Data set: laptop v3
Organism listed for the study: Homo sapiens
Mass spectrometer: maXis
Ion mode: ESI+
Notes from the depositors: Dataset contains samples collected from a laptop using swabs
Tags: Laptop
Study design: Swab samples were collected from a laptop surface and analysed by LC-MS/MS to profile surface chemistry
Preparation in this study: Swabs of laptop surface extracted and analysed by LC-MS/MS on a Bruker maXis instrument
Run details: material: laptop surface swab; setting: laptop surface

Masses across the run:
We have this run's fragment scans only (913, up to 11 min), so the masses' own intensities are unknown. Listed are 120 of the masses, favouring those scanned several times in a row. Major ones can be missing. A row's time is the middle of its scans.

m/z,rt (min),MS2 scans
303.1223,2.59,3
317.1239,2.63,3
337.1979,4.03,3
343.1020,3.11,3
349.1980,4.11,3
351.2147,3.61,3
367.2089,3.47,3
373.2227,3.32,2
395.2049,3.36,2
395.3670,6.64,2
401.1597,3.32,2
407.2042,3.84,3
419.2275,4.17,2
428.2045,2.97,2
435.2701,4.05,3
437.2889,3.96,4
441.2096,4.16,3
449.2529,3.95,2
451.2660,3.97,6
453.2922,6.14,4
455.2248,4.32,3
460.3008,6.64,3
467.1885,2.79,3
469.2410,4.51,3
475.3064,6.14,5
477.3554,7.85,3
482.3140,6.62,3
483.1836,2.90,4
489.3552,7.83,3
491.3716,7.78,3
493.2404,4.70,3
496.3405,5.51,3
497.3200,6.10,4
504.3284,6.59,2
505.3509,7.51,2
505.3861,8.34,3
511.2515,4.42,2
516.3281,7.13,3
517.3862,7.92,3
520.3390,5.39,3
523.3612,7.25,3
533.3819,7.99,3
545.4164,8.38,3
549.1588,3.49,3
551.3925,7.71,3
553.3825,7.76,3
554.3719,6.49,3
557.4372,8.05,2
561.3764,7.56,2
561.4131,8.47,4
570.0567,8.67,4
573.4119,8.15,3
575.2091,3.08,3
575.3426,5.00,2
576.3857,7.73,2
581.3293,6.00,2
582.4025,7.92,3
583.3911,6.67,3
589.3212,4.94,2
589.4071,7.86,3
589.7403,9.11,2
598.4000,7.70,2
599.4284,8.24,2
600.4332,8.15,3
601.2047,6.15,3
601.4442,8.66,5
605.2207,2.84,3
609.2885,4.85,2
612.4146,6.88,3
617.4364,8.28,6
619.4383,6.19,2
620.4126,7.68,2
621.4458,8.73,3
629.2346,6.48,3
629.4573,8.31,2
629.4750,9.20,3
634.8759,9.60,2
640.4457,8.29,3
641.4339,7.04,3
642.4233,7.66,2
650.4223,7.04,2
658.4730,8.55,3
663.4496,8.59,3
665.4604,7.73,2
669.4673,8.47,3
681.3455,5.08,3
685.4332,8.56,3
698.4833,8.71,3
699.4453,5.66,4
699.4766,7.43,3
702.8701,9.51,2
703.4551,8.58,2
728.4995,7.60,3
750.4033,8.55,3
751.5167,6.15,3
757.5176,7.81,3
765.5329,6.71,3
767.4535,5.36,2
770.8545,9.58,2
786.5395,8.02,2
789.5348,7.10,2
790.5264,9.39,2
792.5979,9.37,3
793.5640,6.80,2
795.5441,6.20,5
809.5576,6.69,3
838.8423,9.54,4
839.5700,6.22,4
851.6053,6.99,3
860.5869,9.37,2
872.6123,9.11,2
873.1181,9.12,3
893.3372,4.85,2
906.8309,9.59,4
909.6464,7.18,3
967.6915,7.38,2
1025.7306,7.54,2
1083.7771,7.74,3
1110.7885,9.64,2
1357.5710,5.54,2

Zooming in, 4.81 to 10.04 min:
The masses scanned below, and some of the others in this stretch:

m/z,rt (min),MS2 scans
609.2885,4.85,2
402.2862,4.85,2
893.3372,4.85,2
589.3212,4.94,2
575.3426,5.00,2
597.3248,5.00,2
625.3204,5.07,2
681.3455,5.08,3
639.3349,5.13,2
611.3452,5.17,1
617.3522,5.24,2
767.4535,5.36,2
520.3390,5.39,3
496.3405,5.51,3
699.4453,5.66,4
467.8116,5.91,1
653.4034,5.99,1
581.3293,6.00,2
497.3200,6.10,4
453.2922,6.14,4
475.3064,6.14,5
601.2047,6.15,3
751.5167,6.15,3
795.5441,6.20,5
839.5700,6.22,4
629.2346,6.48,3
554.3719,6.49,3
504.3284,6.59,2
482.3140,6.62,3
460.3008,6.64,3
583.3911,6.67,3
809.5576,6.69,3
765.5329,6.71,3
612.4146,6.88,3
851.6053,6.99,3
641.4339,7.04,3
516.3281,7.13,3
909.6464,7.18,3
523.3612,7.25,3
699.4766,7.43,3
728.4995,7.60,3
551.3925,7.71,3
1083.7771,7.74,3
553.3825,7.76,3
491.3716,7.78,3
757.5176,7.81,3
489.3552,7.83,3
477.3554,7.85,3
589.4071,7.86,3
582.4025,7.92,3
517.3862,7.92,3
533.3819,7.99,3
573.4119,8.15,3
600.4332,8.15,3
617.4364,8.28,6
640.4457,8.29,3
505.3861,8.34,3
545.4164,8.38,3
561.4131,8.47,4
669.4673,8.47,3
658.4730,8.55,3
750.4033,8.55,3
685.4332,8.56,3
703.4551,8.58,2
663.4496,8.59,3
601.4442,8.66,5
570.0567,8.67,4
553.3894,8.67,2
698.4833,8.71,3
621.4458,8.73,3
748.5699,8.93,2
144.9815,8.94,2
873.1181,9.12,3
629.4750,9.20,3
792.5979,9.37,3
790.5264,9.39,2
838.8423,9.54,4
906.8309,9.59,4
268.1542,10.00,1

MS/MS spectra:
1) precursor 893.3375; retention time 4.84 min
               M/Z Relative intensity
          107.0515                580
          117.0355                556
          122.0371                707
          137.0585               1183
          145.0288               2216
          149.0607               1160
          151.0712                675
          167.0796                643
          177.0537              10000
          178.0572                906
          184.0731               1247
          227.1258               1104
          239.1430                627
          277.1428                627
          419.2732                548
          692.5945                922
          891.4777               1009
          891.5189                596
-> C50H53O15+; most likely C50H52O15 as [M+H]+. No structure assigned. This scan alone may not settle the call.
Peak assignments:
  145.0288: C9H5O2+
  177.0537: C10H9O3+
  239.1430: C17H19O+
  277.1428: C16H21O4+
  419.2732: C32H35+

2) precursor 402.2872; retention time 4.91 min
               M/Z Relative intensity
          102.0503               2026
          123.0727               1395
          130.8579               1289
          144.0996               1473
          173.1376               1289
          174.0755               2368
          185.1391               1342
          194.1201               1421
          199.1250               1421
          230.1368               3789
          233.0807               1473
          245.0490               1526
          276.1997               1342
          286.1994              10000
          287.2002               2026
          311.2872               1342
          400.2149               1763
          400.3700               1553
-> Tentative composition C21H40NO6+. This scan alone may not settle the call. Much of the strong signal is not assigned to this ion.

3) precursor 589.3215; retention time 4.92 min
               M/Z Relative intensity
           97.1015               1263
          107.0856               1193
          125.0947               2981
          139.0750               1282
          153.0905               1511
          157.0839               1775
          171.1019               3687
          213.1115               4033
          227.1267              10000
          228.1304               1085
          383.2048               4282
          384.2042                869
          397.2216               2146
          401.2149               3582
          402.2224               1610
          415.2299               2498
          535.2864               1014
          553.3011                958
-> Tentative composition C29H49O12+.
Peak assignments:
  97.1015: C7H13+
  107.0856: C8H11+
  139.0750: C8H11O2+
  153.0905: C9H13O2+
  171.1019: C9H15O3+
  213.1115: C11H17O4+
  227.1267: C12H19O4+
  383.2048: C20H31O7+
  397.2216: C21H33O7+ loss of C8H16O5
  401.2149: C20H33O8+ loss of C9H16O4
  402.2224: C20H34O8+•
  415.2299: C21H35O8+ loss of C8H14O4
  535.2864: C29H43O9+ loss of 3 H2O
  553.3011: C29H45O10+ loss of 2 H2O

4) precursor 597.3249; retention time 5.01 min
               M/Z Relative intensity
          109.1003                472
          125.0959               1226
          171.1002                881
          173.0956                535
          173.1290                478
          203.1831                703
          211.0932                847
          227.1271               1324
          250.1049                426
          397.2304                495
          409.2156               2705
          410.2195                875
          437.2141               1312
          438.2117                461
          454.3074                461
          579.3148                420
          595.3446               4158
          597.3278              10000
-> The ion is C29H50NaO11+. This scan alone may not settle the call.

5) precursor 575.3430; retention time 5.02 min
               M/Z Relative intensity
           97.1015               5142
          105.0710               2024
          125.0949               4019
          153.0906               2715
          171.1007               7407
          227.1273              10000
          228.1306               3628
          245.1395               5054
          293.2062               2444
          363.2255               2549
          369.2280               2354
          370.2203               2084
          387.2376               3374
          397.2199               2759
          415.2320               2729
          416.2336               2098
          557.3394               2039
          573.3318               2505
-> Tentative composition C29H51O11+.
Peak assignments:
  97.1015: C7H13+
  153.0906: C9H13O2+
  171.1007: C9H15O3+
  227.1273: C12H19O4+
  245.1395: C12H21O5+
  369.2280: C20H33O6+
  387.2376: C20H35O7+ loss of C9H16O4
  397.2199: C21H33O7+ loss of C8H18O4
  415.2320: C21H35O8+ loss of C8H16O3

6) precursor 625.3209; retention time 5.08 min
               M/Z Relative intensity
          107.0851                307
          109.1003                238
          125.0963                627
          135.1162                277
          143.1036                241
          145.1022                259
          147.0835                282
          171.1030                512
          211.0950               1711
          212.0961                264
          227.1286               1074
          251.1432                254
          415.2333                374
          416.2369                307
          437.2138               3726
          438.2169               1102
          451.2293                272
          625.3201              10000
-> Tentative composition C30H50NaO12+. This scan alone may not settle the call.
Peak assignments:
  107.0851: C8H11+
  109.1003: C8H13+
  125.0963: C8H13O+
  135.1162: C10H15+
  145.1022: C11H13+
  227.1286: C12H19O4+
  251.1432: C18H19O+
  415.2333: C21H35O8+
  437.2138: C21H34NaO8+ loss of C9H16O4
  451.2293: C22H36NaO8+ loss of C8H14O4
  625.3201: precursor

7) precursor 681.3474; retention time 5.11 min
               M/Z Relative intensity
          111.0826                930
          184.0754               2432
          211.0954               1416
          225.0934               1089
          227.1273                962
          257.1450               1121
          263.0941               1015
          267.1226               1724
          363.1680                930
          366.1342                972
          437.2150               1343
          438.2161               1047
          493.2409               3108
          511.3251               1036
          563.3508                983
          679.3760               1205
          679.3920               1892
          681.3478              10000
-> Unassigned.

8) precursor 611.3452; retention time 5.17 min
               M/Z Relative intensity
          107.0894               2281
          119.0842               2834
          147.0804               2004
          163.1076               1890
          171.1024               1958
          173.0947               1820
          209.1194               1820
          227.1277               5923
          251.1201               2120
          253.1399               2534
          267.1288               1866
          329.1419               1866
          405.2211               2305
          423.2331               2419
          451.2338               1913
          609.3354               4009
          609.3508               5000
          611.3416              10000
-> Small ions: 171.1024 C9H15O3+, 163.1076 C6H15N2O3+.

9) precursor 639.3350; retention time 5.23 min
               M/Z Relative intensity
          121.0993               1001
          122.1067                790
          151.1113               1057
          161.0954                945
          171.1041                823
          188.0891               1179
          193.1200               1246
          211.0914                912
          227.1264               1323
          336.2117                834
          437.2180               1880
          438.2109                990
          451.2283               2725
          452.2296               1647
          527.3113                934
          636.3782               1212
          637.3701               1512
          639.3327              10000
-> Tentative composition C31H52NaO12+. Another ion of the same compound would help confirm this.

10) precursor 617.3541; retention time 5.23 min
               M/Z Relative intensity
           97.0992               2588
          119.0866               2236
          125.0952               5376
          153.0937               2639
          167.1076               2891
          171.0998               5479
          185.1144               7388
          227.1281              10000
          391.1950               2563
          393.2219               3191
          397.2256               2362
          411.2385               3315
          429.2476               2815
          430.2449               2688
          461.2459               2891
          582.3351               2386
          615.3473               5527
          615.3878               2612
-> Tentative composition C31H53O12+. This scan alone may not settle the call.

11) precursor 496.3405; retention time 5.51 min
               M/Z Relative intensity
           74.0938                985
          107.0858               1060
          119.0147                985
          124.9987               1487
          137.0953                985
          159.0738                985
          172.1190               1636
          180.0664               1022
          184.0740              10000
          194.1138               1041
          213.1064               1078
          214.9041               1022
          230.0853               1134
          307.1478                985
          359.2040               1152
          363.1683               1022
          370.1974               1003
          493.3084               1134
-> Tentative composition C24H51NO7P+.
Peak assignments:
  107.0858: C8H11+
  124.9987: C2H6O4P+
  137.0953: C9H13O+
  180.0664: C9H10NO3+
  184.0740: C5H15NO4P+
  370.1974: C15H33NO7P+ loss of C9H18

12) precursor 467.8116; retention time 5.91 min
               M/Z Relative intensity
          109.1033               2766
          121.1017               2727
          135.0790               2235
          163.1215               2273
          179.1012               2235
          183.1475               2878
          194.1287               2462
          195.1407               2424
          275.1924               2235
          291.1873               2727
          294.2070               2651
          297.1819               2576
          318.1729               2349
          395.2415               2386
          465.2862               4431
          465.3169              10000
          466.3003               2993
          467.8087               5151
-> Small ions: 121.1017 C9H13+.

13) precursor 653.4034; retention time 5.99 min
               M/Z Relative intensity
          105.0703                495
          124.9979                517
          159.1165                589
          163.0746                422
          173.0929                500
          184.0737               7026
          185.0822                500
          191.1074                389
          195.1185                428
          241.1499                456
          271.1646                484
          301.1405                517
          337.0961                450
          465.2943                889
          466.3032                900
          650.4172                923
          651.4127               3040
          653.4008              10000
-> Small ions: 159.1165 C12H15+, 105.0703 C8H9+.

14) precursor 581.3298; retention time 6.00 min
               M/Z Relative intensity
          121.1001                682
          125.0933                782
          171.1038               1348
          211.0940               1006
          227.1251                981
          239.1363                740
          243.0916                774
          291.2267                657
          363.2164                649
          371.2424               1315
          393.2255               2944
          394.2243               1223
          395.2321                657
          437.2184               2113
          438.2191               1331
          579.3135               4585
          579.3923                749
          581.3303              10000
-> The ion is C29H50NaO10+. This scan alone may not settle the call.

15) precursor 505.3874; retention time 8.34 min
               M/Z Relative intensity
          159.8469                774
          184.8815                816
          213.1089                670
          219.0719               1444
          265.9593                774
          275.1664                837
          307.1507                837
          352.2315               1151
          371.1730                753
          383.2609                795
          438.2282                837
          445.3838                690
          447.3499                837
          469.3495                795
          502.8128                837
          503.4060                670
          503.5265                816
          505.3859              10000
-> Tentative composition C31H53O5+. This scan alone may not settle the call.

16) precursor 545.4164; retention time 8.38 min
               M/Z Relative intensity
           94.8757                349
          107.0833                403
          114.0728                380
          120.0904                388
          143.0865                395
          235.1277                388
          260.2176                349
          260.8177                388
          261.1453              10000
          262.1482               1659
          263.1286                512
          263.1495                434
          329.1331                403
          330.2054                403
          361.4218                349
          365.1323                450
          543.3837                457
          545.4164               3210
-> C32H58NaO5+; most likely C32H58O5 as [M+Na]+. No structure assigned. This scan alone may not settle the call.
Peak assignments:
  261.1453: C14H22NaO3+
  545.4164: precursor

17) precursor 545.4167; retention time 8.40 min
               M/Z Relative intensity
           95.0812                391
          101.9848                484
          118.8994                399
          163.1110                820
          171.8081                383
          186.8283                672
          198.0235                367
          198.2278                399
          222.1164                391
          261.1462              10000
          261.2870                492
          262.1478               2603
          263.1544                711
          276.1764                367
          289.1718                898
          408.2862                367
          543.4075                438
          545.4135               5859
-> Tentative composition C32H58NaO5+. This scan alone may not settle the call.
Peak assignments:
  163.1110: C11H15O+
  261.1462: C14H22NaO3+

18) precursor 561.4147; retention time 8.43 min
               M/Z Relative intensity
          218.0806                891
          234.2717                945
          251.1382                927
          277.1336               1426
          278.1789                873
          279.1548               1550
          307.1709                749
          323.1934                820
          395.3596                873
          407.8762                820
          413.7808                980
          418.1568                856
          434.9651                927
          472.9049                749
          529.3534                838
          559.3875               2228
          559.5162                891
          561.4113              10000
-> Tentative composition C34H57O6+. This scan alone may not settle the call.

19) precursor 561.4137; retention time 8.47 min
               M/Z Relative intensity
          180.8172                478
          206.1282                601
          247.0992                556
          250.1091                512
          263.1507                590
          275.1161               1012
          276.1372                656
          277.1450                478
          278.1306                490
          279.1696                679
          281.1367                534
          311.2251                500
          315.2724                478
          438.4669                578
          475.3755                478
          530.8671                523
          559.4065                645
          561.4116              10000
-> Tentative composition C34H57O6+. This scan alone may not settle the call.

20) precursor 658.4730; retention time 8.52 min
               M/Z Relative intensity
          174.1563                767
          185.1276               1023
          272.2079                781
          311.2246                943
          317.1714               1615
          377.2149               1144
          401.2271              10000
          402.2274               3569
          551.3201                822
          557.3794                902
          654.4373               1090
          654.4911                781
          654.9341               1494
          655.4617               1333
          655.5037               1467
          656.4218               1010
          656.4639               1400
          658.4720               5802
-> Tentative composition C38H66NaO7+. What was isolated is the M+1 isotope of that ion.

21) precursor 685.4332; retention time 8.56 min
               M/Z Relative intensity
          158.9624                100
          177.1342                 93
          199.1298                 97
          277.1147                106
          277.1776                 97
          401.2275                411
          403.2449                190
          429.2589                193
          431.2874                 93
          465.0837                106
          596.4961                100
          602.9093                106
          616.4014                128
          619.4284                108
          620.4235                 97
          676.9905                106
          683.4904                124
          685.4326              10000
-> Tentative composition C42H63NaO4P+. Another ion of the same compound would help confirm this.

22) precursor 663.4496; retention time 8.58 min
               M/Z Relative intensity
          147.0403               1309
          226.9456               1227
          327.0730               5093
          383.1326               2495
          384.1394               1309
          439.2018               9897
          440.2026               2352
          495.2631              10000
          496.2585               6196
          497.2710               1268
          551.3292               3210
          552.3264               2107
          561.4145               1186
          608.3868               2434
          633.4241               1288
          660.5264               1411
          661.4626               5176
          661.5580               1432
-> The ion is C42H64O4P+. This scan alone may not settle the call. Much of the strong signal is not assigned to this ion.

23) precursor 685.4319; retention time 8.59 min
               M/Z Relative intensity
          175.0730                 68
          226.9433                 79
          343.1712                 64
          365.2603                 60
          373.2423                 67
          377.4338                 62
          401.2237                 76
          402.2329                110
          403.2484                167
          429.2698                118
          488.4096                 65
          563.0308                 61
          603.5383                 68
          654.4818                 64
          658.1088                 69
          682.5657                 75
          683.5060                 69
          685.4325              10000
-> Tentative composition C42H63NaO4P+. Another ion of the same compound would help confirm this.

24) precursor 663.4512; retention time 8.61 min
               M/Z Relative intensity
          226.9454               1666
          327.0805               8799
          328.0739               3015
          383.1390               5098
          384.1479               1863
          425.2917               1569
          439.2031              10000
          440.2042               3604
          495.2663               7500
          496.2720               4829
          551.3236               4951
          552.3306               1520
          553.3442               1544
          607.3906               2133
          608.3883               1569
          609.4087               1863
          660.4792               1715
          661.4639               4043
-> The ion is C42H64O4P+.

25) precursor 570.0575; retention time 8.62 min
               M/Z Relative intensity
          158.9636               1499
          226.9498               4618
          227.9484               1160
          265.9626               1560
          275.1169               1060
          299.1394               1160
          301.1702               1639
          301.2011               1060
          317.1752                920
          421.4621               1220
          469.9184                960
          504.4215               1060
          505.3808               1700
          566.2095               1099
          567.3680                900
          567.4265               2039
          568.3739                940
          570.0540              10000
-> Not annotated.

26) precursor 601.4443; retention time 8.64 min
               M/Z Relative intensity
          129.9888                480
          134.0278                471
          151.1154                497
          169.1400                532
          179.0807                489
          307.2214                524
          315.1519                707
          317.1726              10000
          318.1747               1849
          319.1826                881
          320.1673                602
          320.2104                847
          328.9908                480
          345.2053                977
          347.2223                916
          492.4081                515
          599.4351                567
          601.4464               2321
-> Tentative composition C37H61O6+. This scan alone may not settle the call.
Peak assignments:
  317.1726: C19H25O4+
  345.2053: C21H29O4+
  347.2223: C21H31O4+
  601.4464: precursor

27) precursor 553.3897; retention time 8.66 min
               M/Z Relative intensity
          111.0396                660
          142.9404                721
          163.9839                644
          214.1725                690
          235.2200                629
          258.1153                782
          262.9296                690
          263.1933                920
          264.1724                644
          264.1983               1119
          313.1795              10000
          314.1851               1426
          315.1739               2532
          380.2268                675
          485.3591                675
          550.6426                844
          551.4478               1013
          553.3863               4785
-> Tentatively vitamin e succinate, Cc1c(C)c2c(c(C)c1OC(=O)CCC(=O)O)CCC(C)(CCCC(C)CCCC(C)CCCC(C)C)O2 or a related isomer (C33H54O5, [M+Na]+). This scan alone may not settle the call.
Peak assignments:
  313.1795: C20H25O3+
  485.3591: C29H50NaO4+ loss of C4H4O
  553.3863: precursor

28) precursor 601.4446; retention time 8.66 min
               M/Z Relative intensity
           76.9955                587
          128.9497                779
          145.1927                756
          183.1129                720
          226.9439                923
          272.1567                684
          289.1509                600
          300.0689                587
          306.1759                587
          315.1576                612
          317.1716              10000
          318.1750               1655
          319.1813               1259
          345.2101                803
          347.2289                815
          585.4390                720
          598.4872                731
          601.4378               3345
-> Tentative composition C37H61O6+. This scan alone may not settle the call.

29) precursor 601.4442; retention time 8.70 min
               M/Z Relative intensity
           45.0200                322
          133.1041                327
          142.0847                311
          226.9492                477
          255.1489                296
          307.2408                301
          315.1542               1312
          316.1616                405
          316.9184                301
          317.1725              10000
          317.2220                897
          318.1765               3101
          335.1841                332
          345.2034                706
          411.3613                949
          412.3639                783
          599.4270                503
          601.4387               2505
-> Tentative composition C37H61O6+. This scan alone may not settle the call.

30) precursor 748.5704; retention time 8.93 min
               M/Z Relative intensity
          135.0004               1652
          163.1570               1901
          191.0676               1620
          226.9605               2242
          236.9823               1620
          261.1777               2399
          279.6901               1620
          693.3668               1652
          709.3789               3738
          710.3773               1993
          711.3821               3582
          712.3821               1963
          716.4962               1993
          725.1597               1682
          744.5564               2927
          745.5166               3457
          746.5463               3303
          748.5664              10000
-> Tentative composition C42H79NNaO8+. Another ion of the same compound would help confirm this. Much of the strong signal is not assigned to this ion.

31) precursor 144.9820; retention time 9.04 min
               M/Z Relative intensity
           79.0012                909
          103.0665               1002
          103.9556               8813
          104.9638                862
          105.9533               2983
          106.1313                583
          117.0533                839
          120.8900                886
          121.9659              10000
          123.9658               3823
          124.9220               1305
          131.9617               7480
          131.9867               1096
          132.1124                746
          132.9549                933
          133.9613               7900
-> Likely inorganic or metal-containing ion.

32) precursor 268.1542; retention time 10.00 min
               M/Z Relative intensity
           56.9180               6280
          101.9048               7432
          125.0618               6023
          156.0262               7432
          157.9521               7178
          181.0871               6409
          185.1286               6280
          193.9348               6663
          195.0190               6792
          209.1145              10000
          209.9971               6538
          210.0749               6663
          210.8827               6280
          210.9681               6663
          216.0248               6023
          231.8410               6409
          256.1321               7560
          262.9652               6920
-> Tentative composition C14H22NO4+.

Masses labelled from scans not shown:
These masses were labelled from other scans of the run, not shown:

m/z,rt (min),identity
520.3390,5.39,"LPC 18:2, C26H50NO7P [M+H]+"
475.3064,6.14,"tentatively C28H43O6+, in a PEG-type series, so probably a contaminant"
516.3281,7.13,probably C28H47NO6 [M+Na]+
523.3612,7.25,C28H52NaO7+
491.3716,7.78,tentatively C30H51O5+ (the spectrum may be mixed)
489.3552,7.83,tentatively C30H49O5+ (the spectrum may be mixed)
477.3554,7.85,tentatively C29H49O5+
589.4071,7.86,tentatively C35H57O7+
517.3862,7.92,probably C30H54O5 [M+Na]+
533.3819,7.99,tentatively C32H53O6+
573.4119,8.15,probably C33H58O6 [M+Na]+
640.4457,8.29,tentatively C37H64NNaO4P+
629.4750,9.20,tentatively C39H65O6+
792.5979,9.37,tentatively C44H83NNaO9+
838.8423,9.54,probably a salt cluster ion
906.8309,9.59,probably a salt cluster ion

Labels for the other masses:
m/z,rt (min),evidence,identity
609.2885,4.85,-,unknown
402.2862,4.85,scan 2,tentatively C21H40NO6+ (the spectrum may be mixed)
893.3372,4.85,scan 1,probably C50H52O15 [M+H]+
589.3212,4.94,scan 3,tentatively C29H49O12+
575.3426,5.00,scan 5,tentatively C29H51O11+
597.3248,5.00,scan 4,probably C29H50NaO11+
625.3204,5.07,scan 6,tentatively C30H50NaO12+
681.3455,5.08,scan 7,unknown
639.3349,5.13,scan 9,tentatively C31H52NaO12+
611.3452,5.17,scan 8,unknown
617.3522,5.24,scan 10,tentatively C31H53O12+
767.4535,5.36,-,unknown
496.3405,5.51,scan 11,tentatively C24H51NO7P+
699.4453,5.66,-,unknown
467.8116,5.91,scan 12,unknown
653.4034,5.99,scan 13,unknown
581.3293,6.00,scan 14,probably C29H50NaO10+
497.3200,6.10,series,"probably an ethoxylated polymer, one of a series with steps of C2H4O"
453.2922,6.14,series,"probably an ethoxylated polymer, one of a series with steps of C2H4O"
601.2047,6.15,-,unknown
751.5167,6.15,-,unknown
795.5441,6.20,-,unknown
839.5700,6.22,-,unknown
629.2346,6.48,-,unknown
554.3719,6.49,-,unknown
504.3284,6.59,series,"probably an ethoxylated polymer, one of a series with steps of C2H4O"
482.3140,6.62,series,"probably an ethoxylated polymer, one of a series with steps of C2H4O"
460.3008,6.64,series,"probably an ethoxylated polymer, one of a series with steps of C2H4O"
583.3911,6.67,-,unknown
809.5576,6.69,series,"probably an ethoxylated polymer, one of a series with steps of C2H4O"
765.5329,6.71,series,"probably an ethoxylated polymer, one of a series with steps of C2H4O"
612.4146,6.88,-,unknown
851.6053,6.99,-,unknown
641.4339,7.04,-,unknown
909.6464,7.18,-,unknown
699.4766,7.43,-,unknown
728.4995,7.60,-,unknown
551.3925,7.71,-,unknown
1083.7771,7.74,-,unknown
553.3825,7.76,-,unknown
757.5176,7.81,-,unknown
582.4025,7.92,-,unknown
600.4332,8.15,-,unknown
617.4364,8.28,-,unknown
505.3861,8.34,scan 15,tentatively C31H53O5+
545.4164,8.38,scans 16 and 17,probably C32H58O5 [M+Na]+
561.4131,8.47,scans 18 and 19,tentatively C34H57O6+
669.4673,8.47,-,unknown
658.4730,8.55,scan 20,perhaps an isotope peak of C38H66NaO7+
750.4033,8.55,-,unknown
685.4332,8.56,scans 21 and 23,tentatively C42H63NaO4P+
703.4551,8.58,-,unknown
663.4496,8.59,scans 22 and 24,probably C42H64O4P+ (the spectrum may be mixed)
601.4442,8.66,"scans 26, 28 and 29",tentatively C37H61O6+
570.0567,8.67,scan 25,unknown
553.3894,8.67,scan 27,"tentatively vitamin e succinate or an isomer, C33H54O5 [M+Na]+"
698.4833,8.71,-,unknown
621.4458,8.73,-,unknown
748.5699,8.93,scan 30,tentatively C42H79NNaO8+ (the spectrum may be mixed)
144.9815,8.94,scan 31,probably an inorganic or metal-containing ion
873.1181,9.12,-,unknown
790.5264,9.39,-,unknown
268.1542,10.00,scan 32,tentatively C14H22NO4+